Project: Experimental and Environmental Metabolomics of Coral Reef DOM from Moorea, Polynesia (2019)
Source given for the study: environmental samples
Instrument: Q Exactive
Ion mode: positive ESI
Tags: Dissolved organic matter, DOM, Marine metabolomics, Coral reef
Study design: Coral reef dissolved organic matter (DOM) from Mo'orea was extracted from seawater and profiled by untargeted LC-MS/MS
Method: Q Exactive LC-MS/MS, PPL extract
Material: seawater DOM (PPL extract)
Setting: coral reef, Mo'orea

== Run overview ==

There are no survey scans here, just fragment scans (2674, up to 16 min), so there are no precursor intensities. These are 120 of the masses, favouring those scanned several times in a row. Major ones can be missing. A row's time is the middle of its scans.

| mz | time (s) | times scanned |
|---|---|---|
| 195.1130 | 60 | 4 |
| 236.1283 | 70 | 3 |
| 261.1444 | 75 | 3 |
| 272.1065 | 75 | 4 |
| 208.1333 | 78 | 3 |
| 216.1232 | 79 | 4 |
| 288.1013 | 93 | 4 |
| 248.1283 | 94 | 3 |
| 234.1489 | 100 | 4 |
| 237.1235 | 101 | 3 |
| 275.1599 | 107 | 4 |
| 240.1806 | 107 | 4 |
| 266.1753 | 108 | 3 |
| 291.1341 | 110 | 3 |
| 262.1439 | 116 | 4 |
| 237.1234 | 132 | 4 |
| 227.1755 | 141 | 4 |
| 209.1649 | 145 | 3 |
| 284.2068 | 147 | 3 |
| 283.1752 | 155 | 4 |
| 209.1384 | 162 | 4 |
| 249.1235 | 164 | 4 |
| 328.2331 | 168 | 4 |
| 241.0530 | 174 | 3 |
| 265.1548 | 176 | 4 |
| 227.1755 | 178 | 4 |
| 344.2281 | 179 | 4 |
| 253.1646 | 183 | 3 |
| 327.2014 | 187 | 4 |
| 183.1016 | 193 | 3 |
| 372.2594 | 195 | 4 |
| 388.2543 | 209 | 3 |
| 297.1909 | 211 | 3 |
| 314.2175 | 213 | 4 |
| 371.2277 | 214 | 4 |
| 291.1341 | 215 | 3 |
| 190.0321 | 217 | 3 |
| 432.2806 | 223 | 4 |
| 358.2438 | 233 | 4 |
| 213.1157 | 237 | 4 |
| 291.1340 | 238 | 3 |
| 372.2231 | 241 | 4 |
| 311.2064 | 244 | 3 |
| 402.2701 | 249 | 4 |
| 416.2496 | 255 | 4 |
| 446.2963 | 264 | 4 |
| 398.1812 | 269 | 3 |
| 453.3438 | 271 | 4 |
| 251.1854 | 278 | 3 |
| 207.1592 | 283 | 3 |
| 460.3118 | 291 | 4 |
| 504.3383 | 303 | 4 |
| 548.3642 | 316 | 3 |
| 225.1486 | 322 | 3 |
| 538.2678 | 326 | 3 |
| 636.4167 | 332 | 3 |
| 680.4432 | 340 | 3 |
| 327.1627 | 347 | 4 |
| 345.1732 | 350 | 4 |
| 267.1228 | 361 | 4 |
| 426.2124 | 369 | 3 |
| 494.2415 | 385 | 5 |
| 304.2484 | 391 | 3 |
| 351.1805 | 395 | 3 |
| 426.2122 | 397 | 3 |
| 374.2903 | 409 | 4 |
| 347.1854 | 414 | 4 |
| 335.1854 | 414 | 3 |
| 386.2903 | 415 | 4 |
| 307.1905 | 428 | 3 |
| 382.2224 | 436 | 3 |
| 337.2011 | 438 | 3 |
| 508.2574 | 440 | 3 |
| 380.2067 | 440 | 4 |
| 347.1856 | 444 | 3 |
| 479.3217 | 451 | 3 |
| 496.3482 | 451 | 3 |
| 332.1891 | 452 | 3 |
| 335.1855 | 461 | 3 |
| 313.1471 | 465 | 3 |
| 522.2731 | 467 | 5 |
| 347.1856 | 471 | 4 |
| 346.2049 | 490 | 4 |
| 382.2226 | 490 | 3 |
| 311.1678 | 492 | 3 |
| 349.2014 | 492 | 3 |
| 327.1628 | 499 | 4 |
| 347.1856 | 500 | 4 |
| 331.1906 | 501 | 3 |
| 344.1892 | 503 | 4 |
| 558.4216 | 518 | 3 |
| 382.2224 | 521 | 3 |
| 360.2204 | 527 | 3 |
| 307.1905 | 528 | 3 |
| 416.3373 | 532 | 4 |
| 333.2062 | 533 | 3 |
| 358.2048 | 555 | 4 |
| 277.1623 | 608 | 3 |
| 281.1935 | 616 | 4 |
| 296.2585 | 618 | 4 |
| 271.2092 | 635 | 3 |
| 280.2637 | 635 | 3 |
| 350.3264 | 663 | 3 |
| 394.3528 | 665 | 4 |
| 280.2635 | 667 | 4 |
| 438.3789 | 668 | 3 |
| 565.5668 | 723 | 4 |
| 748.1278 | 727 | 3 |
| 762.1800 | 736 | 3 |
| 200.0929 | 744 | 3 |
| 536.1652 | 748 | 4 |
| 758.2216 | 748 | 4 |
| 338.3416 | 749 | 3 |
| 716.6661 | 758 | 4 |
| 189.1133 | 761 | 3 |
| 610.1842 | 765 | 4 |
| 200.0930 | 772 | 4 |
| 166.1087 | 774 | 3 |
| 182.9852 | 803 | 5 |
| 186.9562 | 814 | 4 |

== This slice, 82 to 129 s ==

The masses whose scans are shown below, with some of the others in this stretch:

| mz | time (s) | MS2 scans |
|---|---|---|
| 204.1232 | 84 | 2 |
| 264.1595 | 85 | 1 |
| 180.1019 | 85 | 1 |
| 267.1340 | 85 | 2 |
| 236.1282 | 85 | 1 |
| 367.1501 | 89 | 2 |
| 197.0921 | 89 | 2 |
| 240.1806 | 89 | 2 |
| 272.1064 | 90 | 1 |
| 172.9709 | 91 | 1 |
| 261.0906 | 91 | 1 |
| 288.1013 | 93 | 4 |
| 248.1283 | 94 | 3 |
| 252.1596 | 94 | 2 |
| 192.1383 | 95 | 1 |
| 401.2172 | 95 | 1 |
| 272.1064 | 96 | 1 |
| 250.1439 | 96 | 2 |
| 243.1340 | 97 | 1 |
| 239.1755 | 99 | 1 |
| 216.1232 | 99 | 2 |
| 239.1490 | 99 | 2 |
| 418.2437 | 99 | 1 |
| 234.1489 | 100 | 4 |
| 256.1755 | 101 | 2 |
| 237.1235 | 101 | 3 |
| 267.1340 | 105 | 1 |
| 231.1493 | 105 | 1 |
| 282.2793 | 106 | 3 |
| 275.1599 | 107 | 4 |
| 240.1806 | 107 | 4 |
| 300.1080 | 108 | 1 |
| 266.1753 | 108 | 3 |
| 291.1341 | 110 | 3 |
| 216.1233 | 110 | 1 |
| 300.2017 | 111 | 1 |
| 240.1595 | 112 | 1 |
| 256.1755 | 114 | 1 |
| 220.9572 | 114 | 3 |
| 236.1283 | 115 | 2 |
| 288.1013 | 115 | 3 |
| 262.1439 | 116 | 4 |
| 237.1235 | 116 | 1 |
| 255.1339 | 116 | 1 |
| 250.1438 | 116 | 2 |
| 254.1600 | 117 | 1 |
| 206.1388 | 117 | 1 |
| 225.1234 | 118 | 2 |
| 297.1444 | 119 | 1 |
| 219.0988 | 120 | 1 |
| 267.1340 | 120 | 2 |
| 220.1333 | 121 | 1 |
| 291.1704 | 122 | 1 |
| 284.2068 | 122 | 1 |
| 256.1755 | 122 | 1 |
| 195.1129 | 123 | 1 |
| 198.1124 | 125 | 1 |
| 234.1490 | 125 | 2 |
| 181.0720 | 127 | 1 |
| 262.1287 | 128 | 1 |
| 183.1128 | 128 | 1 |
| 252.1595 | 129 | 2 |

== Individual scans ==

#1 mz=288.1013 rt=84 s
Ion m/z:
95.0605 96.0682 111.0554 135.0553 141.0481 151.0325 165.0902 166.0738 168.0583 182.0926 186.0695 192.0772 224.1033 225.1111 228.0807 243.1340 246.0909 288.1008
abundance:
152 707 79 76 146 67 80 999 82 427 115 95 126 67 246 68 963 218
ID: C11H18N3O4S+; most likely C11H17N3O4S as [M+H]+. No structure assigned. Likely class: Carboxylic acids and derivatives.
Peaks:
m/z 288.1008 precursor
m/z 246.0909 C9H16N3O3S+ (loss of C2H2O)
m/z 228.0807 C9H14N3O2S+ (loss of C2H4O2)
m/z 224.1033 C10H14N3O3+ (loss of CH4OS)
m/z 192.0772 C9H10N3O2+
m/z 186.0695 C7H12N3OS+
m/z 182.0926 C8H12N3O2+
m/z 168.0583 C7H10N3S+
m/z 166.0738 C8H10N2O2+•
m/z 151.0325 C7H7N2S+
m/z 141.0481 C6H9N2S+
m/z 135.0553 C7H7N2O+
m/z 111.0554 C5H7N2O+
m/z 95.0605 C5H7N2+

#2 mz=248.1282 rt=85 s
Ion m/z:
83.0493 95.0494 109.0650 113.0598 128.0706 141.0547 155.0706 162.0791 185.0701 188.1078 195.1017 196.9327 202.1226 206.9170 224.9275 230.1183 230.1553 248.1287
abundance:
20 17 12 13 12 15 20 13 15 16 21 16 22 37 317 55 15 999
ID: Best ion formula, uncertain: C14H18NO3+.

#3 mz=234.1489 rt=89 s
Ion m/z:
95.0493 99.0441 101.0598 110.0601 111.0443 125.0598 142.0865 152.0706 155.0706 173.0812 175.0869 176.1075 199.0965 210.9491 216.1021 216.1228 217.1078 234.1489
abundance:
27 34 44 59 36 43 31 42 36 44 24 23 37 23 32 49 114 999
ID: The ion is C14H20NO2+. This scan alone may not settle the call.
Peaks:
m/z 234.1489 precursor
m/z 176.1075 C11H14NO+ (loss of C3H6O)
m/z 152.0706 C8H10NO2+ (loss of C6H10)
m/z 142.0865 C7H12NO2+ (loss of C7H8)
m/z 125.0598 C7H9O2+
m/z 111.0443 C6H7O2+
m/z 110.0601 C6H8NO+
m/z 101.0598 C5H9O2+
m/z 99.0441 C5H7O2+
m/z 95.0493 C6H7O+

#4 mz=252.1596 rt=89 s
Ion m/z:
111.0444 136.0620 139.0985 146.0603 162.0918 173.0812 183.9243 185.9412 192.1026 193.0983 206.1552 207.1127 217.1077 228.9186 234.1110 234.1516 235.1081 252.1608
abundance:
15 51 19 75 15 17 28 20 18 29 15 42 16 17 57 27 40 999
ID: Best ion formula, uncertain: C14H22NO3+.

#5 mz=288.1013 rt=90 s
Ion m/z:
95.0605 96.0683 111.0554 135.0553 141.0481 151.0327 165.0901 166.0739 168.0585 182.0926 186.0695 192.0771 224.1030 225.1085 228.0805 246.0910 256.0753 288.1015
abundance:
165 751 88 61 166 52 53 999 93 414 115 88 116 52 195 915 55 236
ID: C11H18N3O4S+; most likely C11H17N3O4S as [M+H]+. No structure assigned. Likely class: Carboxylic acids and derivatives.
Peaks:
m/z 288.1015 precursor
m/z 256.0753 C10H14N3O3S+ (loss of CH4O)
m/z 246.0910 C9H16N3O3S+ (loss of C2H2O)
m/z 228.0805 C9H14N3O2S+ (loss of C2H4O2)
m/z 224.1030 C10H14N3O3+ (loss of CH4OS)
m/z 192.0771 C9H10N3O2+
m/z 186.0695 C7H12N3OS+
m/z 182.0926 C8H12N3O2+
m/z 168.0585 C7H10N3S+
m/z 166.0739 C8H10N2O2+•
m/z 151.0327 C7H7N2S+
m/z 141.0481 C6H9N2S+
m/z 135.0553 C7H7N2O+
m/z 111.0554 C5H7N2O+
m/z 95.0605 C5H7N2+

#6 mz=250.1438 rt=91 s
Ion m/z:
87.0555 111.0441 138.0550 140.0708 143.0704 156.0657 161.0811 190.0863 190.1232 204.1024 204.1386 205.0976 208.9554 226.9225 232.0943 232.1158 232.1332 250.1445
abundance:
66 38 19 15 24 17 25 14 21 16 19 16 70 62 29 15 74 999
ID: Best ion formula, uncertain: C14H20NO3+.
Peaks:
m/z 250.1445 precursor
m/z 232.1332 C14H18NO2+ (loss of H2O)
m/z 204.1386 C13H18NO+ (loss of CH2O2)
m/z 204.1024 C12H14NO2+ (loss of C2H6O)
m/z 190.1232 C12H16NO+ (loss of C2H4O2)
m/z 190.0863 C11H12NO2+ (loss of C3H8O)
m/z 156.0657 C7H10NO3+ (loss of C7H10)
m/z 143.0704 C7H11O3+
m/z 140.0708 C7H10NO2+
m/z 138.0550 C7H8NO2+
m/z 111.0441 C6H7O2+

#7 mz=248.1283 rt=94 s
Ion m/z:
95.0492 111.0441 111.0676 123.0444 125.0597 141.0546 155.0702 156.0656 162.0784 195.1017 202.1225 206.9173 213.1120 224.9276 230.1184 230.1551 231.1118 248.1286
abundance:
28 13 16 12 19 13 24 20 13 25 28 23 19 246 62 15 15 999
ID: Best ion formula, uncertain: C14H18NO3+.

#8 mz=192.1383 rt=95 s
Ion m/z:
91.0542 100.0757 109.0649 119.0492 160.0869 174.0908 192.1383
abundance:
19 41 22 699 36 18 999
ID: The ion is C12H18NO+. Likely class: Benzene and substituted derivatives.
Peaks:
m/z 192.1383 precursor
m/z 119.0492 C8H7O+ (loss of C4H11N)
m/z 100.0757 C5H10NO+ (loss of C7H8)

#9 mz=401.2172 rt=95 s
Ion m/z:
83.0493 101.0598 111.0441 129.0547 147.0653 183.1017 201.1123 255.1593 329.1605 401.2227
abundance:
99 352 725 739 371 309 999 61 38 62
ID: The ion is C20H33O8+. Likely class: Carboxylic acids and derivatives.
Peaks:
m/z 255.1593 C14H23O4+
m/z 201.1123 C10H17O4+
m/z 183.1017 C10H15O3+
m/z 147.0653 C6H11O4+
m/z 129.0547 C6H9O3+
m/z 111.0441 C6H7O2+
m/z 101.0598 C5H9O2+
m/z 83.0493 C5H7O+

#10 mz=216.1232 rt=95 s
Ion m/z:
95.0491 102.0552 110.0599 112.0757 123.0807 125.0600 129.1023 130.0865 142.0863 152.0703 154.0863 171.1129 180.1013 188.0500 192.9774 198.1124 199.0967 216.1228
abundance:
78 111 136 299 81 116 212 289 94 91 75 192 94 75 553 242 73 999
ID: C10H18NO4+; most likely C10H17NO4 as [M+H]+. No structure assigned.
Peaks:
m/z 216.1228 precursor
m/z 199.0967 C10H15O4+ (loss of NH3)
m/z 198.1124 C10H16NO3+ (loss of H2O)
m/z 180.1013 C10H14NO2+ (loss of 2 H2O)
m/z 154.0863 C8H12NO2+ (loss of C2H6O2)
m/z 152.0703 C8H10NO2+
m/z 142.0863 C7H12NO2+ (loss of C3H6O2)
m/z 130.0865 C6H12NO2+ (loss of C4H6O2)
m/z 125.0600 C7H9O2+ (loss of C3H9NO2)
m/z 123.0807 C8H11O+ (loss of C2H7NO3)
m/z 112.0757 C6H10NO+
m/z 110.0599 C6H8NO+
m/z 102.0552 C4H8NO2+
m/z 95.0491 C6H7O+

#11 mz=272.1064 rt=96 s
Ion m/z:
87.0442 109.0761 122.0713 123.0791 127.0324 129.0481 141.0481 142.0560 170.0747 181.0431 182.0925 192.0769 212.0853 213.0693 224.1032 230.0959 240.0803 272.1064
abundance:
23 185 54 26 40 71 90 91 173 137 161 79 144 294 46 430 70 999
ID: C11H18N3O3S+; most likely C11H17N3O3S as [M+H]+. No structure assigned. Likely class: Carboxylic acids and derivatives.
Chance of each structure for C11H17N3O3S [M+H]+:
COC(=O)C(Cc1c(SC)ncn1C)NC(C)=O (in silico) (0.11)
something else (0.89)
Peaks:
m/z 272.1064 precursor
m/z 240.0803 C10H14N3O2S+ (loss of CH4O)
m/z 230.0959 C9H16N3O2S+ (loss of C2H2O)
m/z 224.1032 C10H14N3O3+ (loss of CH4S)
m/z 213.0693 C9H13N2O2S+ (loss of C2H5NO)
m/z 212.0853 C9H14N3OS+ (loss of C2H4O2)
m/z 192.0769 C9H10N3O2+
m/z 182.0925 C8H12N3O2+ (loss of C3H6OS)
m/z 181.0431 C8H9N2OS+ (loss of C3H9NO2)
m/z 170.0747 C7H12N3S+
m/z 141.0481 C6H9N2S+
m/z 129.0481 C5H9N2S+
m/z 127.0324 C5H7N2S+
m/z 122.0713 C6H8N3+
m/z 109.0761 C6H9N2+
m/z 87.0442 C4H7O2+

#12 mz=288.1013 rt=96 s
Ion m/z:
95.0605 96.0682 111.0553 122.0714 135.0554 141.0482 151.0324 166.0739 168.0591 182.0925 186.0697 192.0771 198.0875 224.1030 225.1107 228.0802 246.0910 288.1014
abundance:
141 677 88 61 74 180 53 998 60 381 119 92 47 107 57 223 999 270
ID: C11H18N3O4S+; most likely C11H17N3O4S as [M+H]+. No structure assigned. Likely class: Carboxylic acids and derivatives.
Peaks:
m/z 288.1014 precursor
m/z 246.0910 C9H16N3O3S+ (loss of C2H2O)
m/z 228.0802 C9H14N3O2S+ (loss of C2H4O2)
m/z 224.1030 C10H14N3O3+ (loss of CH4OS)
m/z 198.0875 C8H12N3O3+ (loss of C3H6OS)
m/z 192.0771 C9H10N3O2+
m/z 186.0697 C7H12N3OS+
m/z 182.0925 C8H12N3O2+
m/z 168.0591 C7H10N3S+
m/z 166.0739 C8H10N2O2+•
m/z 151.0324 C7H7N2S+
m/z 141.0482 C6H9N2S+
m/z 135.0554 C7H7N2O+
m/z 122.0714 C6H8N3+
m/z 111.0553 C5H7N2O+
m/z 95.0605 C5H7N2+

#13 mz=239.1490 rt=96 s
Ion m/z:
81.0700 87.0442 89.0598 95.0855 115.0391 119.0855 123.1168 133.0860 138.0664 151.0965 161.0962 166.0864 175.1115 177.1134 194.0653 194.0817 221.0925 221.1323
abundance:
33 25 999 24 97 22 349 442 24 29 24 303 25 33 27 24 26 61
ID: C10H23O6+; most likely C10H22O6 as [M+H]+. No structure assigned. Likely class: Organooxygen compounds.
Chance of each structure for C10H22O6 [M+H]+:
pentaethylene glycol, OCCOCCOCCOCCOCCO (0.16)
something else (0.84)
Peaks:
m/z 133.0860 C6H13O3+
m/z 123.1168 C9H15+
m/z 115.0391 C5H7O3+
m/z 89.0598 C4H9O2+

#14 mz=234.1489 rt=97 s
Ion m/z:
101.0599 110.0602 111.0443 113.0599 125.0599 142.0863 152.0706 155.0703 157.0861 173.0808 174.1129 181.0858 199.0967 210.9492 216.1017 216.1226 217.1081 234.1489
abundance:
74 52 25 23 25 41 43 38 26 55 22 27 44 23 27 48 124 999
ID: Best ion formula, uncertain: C14H20NO2+. This scan alone may not settle the call.

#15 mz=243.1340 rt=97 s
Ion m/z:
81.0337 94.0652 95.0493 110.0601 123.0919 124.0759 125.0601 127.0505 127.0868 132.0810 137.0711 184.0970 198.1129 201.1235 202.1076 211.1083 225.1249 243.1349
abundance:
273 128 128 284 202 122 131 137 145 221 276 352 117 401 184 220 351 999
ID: The ion is C11H19N2O4+.
Peaks:
m/z 243.1349 precursor
m/z 211.1083 C10H15N2O3+ (loss of CH4O)
m/z 202.1076 C9H16NO4+ (loss of C2H3N)
m/z 201.1235 C9H17N2O3+ (loss of C2H2O)
m/z 198.1129 C10H16NO3+ (loss of CH3NO)
m/z 184.0970 C9H14NO3+ (loss of C2H5NO)
m/z 137.0711 C7H9N2O+
m/z 132.0810 C9H10N+
m/z 127.0868 C6H11N2O+
m/z 127.0505 C5H7N2O2+
m/z 125.0601 C7H9O2+
m/z 124.0759 C7H10NO+
m/z 123.0919 C7H11N2+
m/z 110.0601 C6H8NO+
m/z 95.0493 C6H7O+
m/z 94.0652 C6H8N+
m/z 81.0337 C5H5O+

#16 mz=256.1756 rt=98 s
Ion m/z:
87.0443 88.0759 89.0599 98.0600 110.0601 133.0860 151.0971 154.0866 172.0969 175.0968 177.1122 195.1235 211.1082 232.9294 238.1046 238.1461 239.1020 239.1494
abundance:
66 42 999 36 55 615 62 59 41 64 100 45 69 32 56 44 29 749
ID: [M+NH4]+ of C10H22O6, probably pentaethylene glycol, OCCOCCOCCOCCOCCO. Likely class: Organooxygen compounds.
Chance of each structure for C10H22O6 [M+NH4]+:
pentaethylene glycol, OCCOCCOCCOCCOCCO (0.89)
something else (0.11)
Peaks:
m/z 239.1494 C10H23O6+ (loss of NH3)
m/z 195.1235 C8H19O5+ (*OCCOCCOCCOCCO)
m/z 177.1122 C8H17O4+ (*CCOCCOCCOCCO)
m/z 175.0968 C8H15O4+
m/z 172.0969 C8H14NO3+
m/z 154.0866 C8H12NO2+
m/z 151.0971 C6H15O4+ (*OCCOCCOCCO)
m/z 133.0860 C6H13O3+ (*CCOCCOCCO)
m/z 89.0599 C4H9O2+ (*CCOCCO)
m/z 87.0443 C4H7O2+

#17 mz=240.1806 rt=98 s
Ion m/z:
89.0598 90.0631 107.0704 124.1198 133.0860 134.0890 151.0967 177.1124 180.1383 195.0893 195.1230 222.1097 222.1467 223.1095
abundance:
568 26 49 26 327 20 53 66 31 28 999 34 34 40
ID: [M+NH4]+ of C10H22O5, probably 3,6,9,12-Tetraoxatetradecan-1-ol, CCOCCOCCOCCOCCO. Likely class: Organooxygen compounds.
Chance of each structure for C10H22O5 [M+NH4]+:
3,6,9,12-Tetraoxatetradecan-1-ol, CCOCCOCCOCCOCCO (0.72)
something else (0.28)
Peaks:
m/z 195.1230 C8H19O5+ (loss of C2H7N)
m/z 177.1124 C8H17O4+
m/z 151.0967 C6H15O4+ (*OCCOCCOCCO)
m/z 107.0704 C4H11O3+ (*OCCOCCO)
m/z 89.0598 C4H9O2+

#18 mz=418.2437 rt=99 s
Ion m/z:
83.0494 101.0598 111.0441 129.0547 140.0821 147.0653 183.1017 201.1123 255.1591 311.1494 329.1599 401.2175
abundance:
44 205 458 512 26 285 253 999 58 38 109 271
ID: [M+NH4]+ of C20H32O8. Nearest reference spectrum (AA-BD)2 cylic, O=C1CCCCC(=O)OCCCCOC(=O)CCCCC(=O)OCCCCO1; the fit is partial, so an isomer is as likely.
Peaks:
m/z 401.2175 C20H33O8+ (loss of NH3)
m/z 255.1591 C14H23O4+
m/z 201.1123 C10H17O4+
m/z 183.1017 C10H15O3+
m/z 147.0653 C6H11O4+
m/z 129.0547 C6H9O3+
m/z 111.0441 C6H7O2+
m/z 101.0598 C5H9O2+
m/z 83.0494 C5H7O+

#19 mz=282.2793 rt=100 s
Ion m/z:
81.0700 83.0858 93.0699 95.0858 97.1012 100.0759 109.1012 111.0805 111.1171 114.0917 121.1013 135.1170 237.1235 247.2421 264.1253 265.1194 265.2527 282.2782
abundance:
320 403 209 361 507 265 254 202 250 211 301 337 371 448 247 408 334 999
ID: The ion is C18H36NO+.
Peaks:
m/z 282.2782 precursor
m/z 265.2527 C18H33O+ (loss of NH3)
m/z 247.2421 C18H31+ (loss of H2O + NH3)
m/z 135.1170 C10H15+
m/z 114.0917 C6H12NO+
m/z 111.1171 C8H15+
m/z 111.0805 C7H11O+
m/z 109.1012 C8H13+
m/z 100.0759 C5H10NO+
m/z 97.1012 C7H13+
m/z 95.0858 C7H11+
m/z 93.0699 C7H9+
m/z 83.0858 C6H11+
m/z 81.0700 C6H9+

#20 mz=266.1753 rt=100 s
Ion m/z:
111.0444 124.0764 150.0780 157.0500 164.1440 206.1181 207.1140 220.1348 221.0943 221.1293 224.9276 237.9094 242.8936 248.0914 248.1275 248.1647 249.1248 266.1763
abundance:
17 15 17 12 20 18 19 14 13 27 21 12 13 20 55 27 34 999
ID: C15H24NO3+; most likely C15H23NO3 as [M+H]+. No structure assigned.

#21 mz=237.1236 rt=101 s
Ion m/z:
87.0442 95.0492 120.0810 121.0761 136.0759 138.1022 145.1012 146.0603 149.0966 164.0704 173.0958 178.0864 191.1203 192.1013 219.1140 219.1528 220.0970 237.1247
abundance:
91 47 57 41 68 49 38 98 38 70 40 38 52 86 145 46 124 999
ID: The ion is C12H17N2O3+.
Peaks:
m/z 237.1247 precursor
m/z 220.0970 C12H14NO3+ (loss of NH3)
m/z 192.1013 C11H14NO2+ (loss of CH3NO)
m/z 178.0864 C10H12NO2+ (loss of C2H5NO)
m/z 164.0704 C9H10NO2+ (loss of C3H7NO)
m/z 149.0966 C10H13O+ (loss of C2H4N2O2)
m/z 146.0603 C9H8NO+ (loss of C3H9NO2)
m/z 145.1012 C11H13+ (loss of CH4N2O3)
m/z 136.0759 C8H10NO+
m/z 121.0761 C7H9N2+
m/z 120.0810 C8H10N+
m/z 95.0492 C6H7O+
m/z 87.0442 C4H7O2+

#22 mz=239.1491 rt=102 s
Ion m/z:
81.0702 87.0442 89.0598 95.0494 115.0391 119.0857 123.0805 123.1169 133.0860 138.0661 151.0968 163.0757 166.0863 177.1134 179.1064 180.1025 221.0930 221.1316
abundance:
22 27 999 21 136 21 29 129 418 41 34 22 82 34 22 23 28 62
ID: [M+H]+ of C10H22O6, probably pentaethylene glycol, OCCOCCOCCOCCOCCO. Likely class: Organooxygen compounds.
Chance of each structure for C10H22O6 [M+H]+:
pentaethylene glycol, OCCOCCOCCOCCOCCO (0.82)
something else (0.18)
Peaks:
m/z 133.0860 C6H13O3+ (*CCOCCOCCO)
m/z 123.1169 C9H15+
m/z 115.0391 C5H7O3+
m/z 89.0598 C4H9O2+ (*CCOCCO)

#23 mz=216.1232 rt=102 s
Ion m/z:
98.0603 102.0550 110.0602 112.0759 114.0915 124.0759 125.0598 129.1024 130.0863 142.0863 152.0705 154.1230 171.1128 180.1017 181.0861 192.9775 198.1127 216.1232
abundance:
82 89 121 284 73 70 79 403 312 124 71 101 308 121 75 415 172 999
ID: C10H18NO4+; most likely C10H17NO4 as [M+H]+. No structure assigned.
Peaks:
m/z 216.1232 precursor
m/z 198.1127 C10H16NO3+ (loss of H2O)
m/z 181.0861 C10H13O3+ (loss of H2O + NH3)
m/z 180.1017 C10H14NO2+ (loss of 2 H2O)
m/z 154.1230 C9H16NO+ (loss of CH2O3)
m/z 152.0705 C8H10NO2+
m/z 142.0863 C7H12NO2+ (loss of C3H6O2)
m/z 130.0863 C6H12NO2+ (loss of C4H6O2)
m/z 125.0598 C7H9O2+ (loss of C3H9NO2)
m/z 124.0759 C7H10NO+ (loss of C3H8O3)
m/z 114.0915 C6H12NO+
m/z 112.0759 C6H10NO+
m/z 110.0602 C6H8NO+
m/z 102.0550 C4H8NO2+
m/z 98.0603 C5H8NO+

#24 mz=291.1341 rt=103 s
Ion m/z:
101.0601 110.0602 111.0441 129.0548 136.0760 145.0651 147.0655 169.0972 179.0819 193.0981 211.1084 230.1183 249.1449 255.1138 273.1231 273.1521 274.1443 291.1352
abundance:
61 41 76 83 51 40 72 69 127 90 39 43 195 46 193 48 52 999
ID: The ion is C15H19N2O4+.
Peaks:
m/z 291.1352 precursor
m/z 273.1231 C15H17N2O3+ (loss of H2O)
m/z 255.1138 C15H15N2O2+ (loss of 2 H2O)
m/z 230.1183 C14H16NO2+ (loss of CH3NO2)
m/z 211.1084 C10H15N2O3+ (loss of C5H4O)
m/z 193.0981 C10H13N2O2+ (loss of C5H6O2)
m/z 179.0819 C9H11N2O2+
m/z 169.0972 C8H13N2O2+
m/z 147.0655 C6H11O4+
m/z 145.0651 C10H9O+
m/z 136.0760 C8H10NO+
m/z 129.0548 C6H9O3+
m/z 111.0441 C6H7O2+
m/z 110.0602 C6H8NO+
m/z 101.0601 C5H9O2+

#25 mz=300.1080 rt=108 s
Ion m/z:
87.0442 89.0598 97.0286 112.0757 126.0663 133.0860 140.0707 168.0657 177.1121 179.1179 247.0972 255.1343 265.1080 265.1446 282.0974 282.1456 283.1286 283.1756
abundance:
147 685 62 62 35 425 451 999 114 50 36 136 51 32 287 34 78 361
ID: The ion is C13H18NO7+.
Peaks:
m/z 282.0974 C13H16NO6+ (loss of H2O)
m/z 168.0657 C8H10NO3+
m/z 140.0707 C7H10NO2+
m/z 133.0860 C6H13O3+
m/z 112.0757 C6H10NO+
m/z 97.0286 C5H5O2+
m/z 89.0598 C4H9O2+
m/z 87.0442 C4H7O2+

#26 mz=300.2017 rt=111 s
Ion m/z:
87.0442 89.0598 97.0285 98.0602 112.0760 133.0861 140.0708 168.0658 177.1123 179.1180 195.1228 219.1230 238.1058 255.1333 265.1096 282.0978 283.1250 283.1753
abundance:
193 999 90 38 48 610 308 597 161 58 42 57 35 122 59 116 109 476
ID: The ion is C12H30NO7+. Likely class: Organooxygen compounds.
Peaks:
m/z 283.1753 C12H27O7+ (loss of NH3)
m/z 219.1230 C10H19O5+
m/z 195.1228 C8H19O5+
m/z 133.0861 C6H13O3+
m/z 97.0285 C5H5O2+
m/z 89.0598 C4H9O2+
m/z 87.0442 C4H7O2+

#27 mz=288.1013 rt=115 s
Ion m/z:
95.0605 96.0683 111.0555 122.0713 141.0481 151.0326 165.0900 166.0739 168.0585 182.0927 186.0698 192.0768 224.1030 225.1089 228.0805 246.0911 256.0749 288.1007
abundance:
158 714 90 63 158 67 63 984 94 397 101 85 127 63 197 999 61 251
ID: C11H18N3O4S+; most likely C11H17N3O4S as [M+H]+. No structure assigned. Likely class: Carboxylic acids and derivatives.
Peaks:
m/z 288.1007 precursor
m/z 256.0749 C10H14N3O3S+ (loss of CH4O)
m/z 246.0911 C9H16N3O3S+ (loss of C2H2O)
m/z 228.0805 C9H14N3O2S+ (loss of C2H4O2)
m/z 224.1030 C10H14N3O3+ (loss of CH4OS)
m/z 192.0768 C9H10N3O2+
m/z 186.0698 C7H12N3OS+
m/z 182.0927 C8H12N3O2+
m/z 168.0585 C7H10N3S+
m/z 166.0739 C8H10N2O2+•
m/z 151.0326 C7H7N2S+
m/z 141.0481 C6H9N2S+
m/z 122.0713 C6H8N3+
m/z 111.0555 C5H7N2O+
m/z 95.0605 C5H7N2+

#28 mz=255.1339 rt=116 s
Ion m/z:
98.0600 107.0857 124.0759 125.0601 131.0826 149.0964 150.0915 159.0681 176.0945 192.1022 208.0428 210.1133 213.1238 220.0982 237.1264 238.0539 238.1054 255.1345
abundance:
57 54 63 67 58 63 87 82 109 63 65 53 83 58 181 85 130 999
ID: Best ion formula, uncertain: C12H19N2O4+.
Peaks:
m/z 255.1345 precursor
m/z 213.1238 C10H17N2O3+ (loss of C2H2O)
m/z 210.1133 C11H16NO3+ (loss of CH3NO)
m/z 192.1022 C11H14NO2+ (loss of CH5NO2)
m/z 176.0945 C10H12N2O+•
m/z 159.0681 C10H9NO+•
m/z 150.0915 C9H12NO+
m/z 149.0964 C10H13O+
m/z 131.0826 C5H11N2O2+
m/z 125.0601 C7H9O2+
m/z 124.0759 C7H10NO+
m/z 107.0857 C8H11+
m/z 98.0600 C5H8NO+

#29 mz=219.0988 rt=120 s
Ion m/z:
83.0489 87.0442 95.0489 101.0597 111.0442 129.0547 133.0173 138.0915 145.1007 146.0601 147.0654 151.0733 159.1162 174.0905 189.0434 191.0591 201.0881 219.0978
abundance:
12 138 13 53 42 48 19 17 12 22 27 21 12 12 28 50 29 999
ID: Neutral losses: H2O to 201.0881. Fragments with one fitting formula: 147.0654 C6H11O4+, 129.0547 C6H9O3+, 111.0442 C6H7O2+, 101.0597 C5H9O2+, 95.0489 C6H7O+, 87.0442 C4H7O2+, 83.0489 C5H7O+.

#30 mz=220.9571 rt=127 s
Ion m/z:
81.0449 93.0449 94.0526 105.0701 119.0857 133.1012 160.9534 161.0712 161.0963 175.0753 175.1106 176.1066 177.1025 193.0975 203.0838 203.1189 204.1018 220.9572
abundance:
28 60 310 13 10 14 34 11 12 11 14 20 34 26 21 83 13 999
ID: Not annotated.

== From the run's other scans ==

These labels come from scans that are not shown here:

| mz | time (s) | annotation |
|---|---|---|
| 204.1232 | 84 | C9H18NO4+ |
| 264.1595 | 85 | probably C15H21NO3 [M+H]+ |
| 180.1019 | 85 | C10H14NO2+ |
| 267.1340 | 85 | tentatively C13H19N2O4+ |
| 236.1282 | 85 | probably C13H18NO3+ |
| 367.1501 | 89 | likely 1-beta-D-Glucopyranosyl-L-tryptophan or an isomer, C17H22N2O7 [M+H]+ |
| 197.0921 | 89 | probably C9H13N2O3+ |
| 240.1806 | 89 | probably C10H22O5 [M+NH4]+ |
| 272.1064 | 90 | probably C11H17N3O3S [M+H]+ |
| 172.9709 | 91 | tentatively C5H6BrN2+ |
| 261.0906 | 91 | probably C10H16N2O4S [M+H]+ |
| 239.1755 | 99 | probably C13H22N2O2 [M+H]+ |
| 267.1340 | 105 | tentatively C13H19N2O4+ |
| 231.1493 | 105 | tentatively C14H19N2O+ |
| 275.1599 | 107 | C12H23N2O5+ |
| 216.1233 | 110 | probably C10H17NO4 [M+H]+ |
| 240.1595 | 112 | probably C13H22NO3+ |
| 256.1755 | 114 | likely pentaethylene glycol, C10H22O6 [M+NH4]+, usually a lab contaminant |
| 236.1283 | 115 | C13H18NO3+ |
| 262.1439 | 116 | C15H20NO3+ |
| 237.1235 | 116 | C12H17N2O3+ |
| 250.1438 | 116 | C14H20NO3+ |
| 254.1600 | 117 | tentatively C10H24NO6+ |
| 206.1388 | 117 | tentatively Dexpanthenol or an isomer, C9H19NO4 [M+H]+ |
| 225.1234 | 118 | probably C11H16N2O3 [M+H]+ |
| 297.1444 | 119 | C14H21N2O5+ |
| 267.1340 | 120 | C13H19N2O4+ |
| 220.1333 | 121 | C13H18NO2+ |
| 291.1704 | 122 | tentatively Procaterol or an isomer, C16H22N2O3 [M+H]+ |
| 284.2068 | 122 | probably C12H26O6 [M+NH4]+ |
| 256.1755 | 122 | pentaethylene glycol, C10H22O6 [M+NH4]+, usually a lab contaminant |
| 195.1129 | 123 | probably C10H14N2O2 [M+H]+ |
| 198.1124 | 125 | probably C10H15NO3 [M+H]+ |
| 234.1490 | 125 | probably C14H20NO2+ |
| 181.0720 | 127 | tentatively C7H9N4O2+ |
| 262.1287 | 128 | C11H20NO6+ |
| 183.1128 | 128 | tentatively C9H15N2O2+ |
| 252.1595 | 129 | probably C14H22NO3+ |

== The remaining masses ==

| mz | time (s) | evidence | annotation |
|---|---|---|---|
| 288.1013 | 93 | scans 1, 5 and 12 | probably C11H17N3O4S [M+H]+ |
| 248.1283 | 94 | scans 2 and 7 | tentatively C14H18NO3+ |
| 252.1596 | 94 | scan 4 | tentatively C14H22NO3+ |
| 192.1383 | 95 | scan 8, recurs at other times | C12H18NO+ (perhaps background, or a peak's tail) |
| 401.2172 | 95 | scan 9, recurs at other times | C20H33O8+ (perhaps background, or a peak's tail) |
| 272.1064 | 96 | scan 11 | probably C11H17N3O3S [M+H]+ |
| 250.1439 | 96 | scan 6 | tentatively C14H20NO3+ |
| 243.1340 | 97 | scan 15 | C11H19N2O4+ |
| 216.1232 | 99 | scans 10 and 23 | probably C10H17NO4 [M+H]+ |
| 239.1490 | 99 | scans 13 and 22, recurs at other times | likely pentaethylene glycol, C10H22O6 [M+H]+, usually a lab contaminant (perhaps background, or a peak's tail) |
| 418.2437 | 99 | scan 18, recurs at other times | tentatively (AA-BD)2 cylic or an isomer, C20H32O8 [M+NH4]+, usually a lab contaminant (perhaps background, or a peak's tail) |
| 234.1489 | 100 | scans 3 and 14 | probably C14H20NO2+ |
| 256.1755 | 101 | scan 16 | likely pentaethylene glycol, C10H22O6 [M+NH4]+, usually a lab contaminant |
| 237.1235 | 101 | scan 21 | C12H17N2O3+ |
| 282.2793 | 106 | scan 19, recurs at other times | C18H36NO+ (perhaps background, or a peak's tail) |
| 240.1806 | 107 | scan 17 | likely 3,6,9,12-Tetraoxatetradecan-1-ol, C10H22O5 [M+NH4]+, usually a lab contaminant |
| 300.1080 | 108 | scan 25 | C13H18NO7+ |
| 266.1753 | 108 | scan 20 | probably C15H23NO3 [M+H]+ |
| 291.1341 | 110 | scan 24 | C15H19N2O4+ |
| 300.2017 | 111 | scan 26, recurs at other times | C12H30NO7+ (perhaps background, or a peak's tail) |
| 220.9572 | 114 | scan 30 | unlabelled |
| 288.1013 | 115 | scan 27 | probably C11H17N3O4S [M+H]+ |
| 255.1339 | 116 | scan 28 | tentatively C12H19N2O4+ |
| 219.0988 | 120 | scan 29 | unlabelled |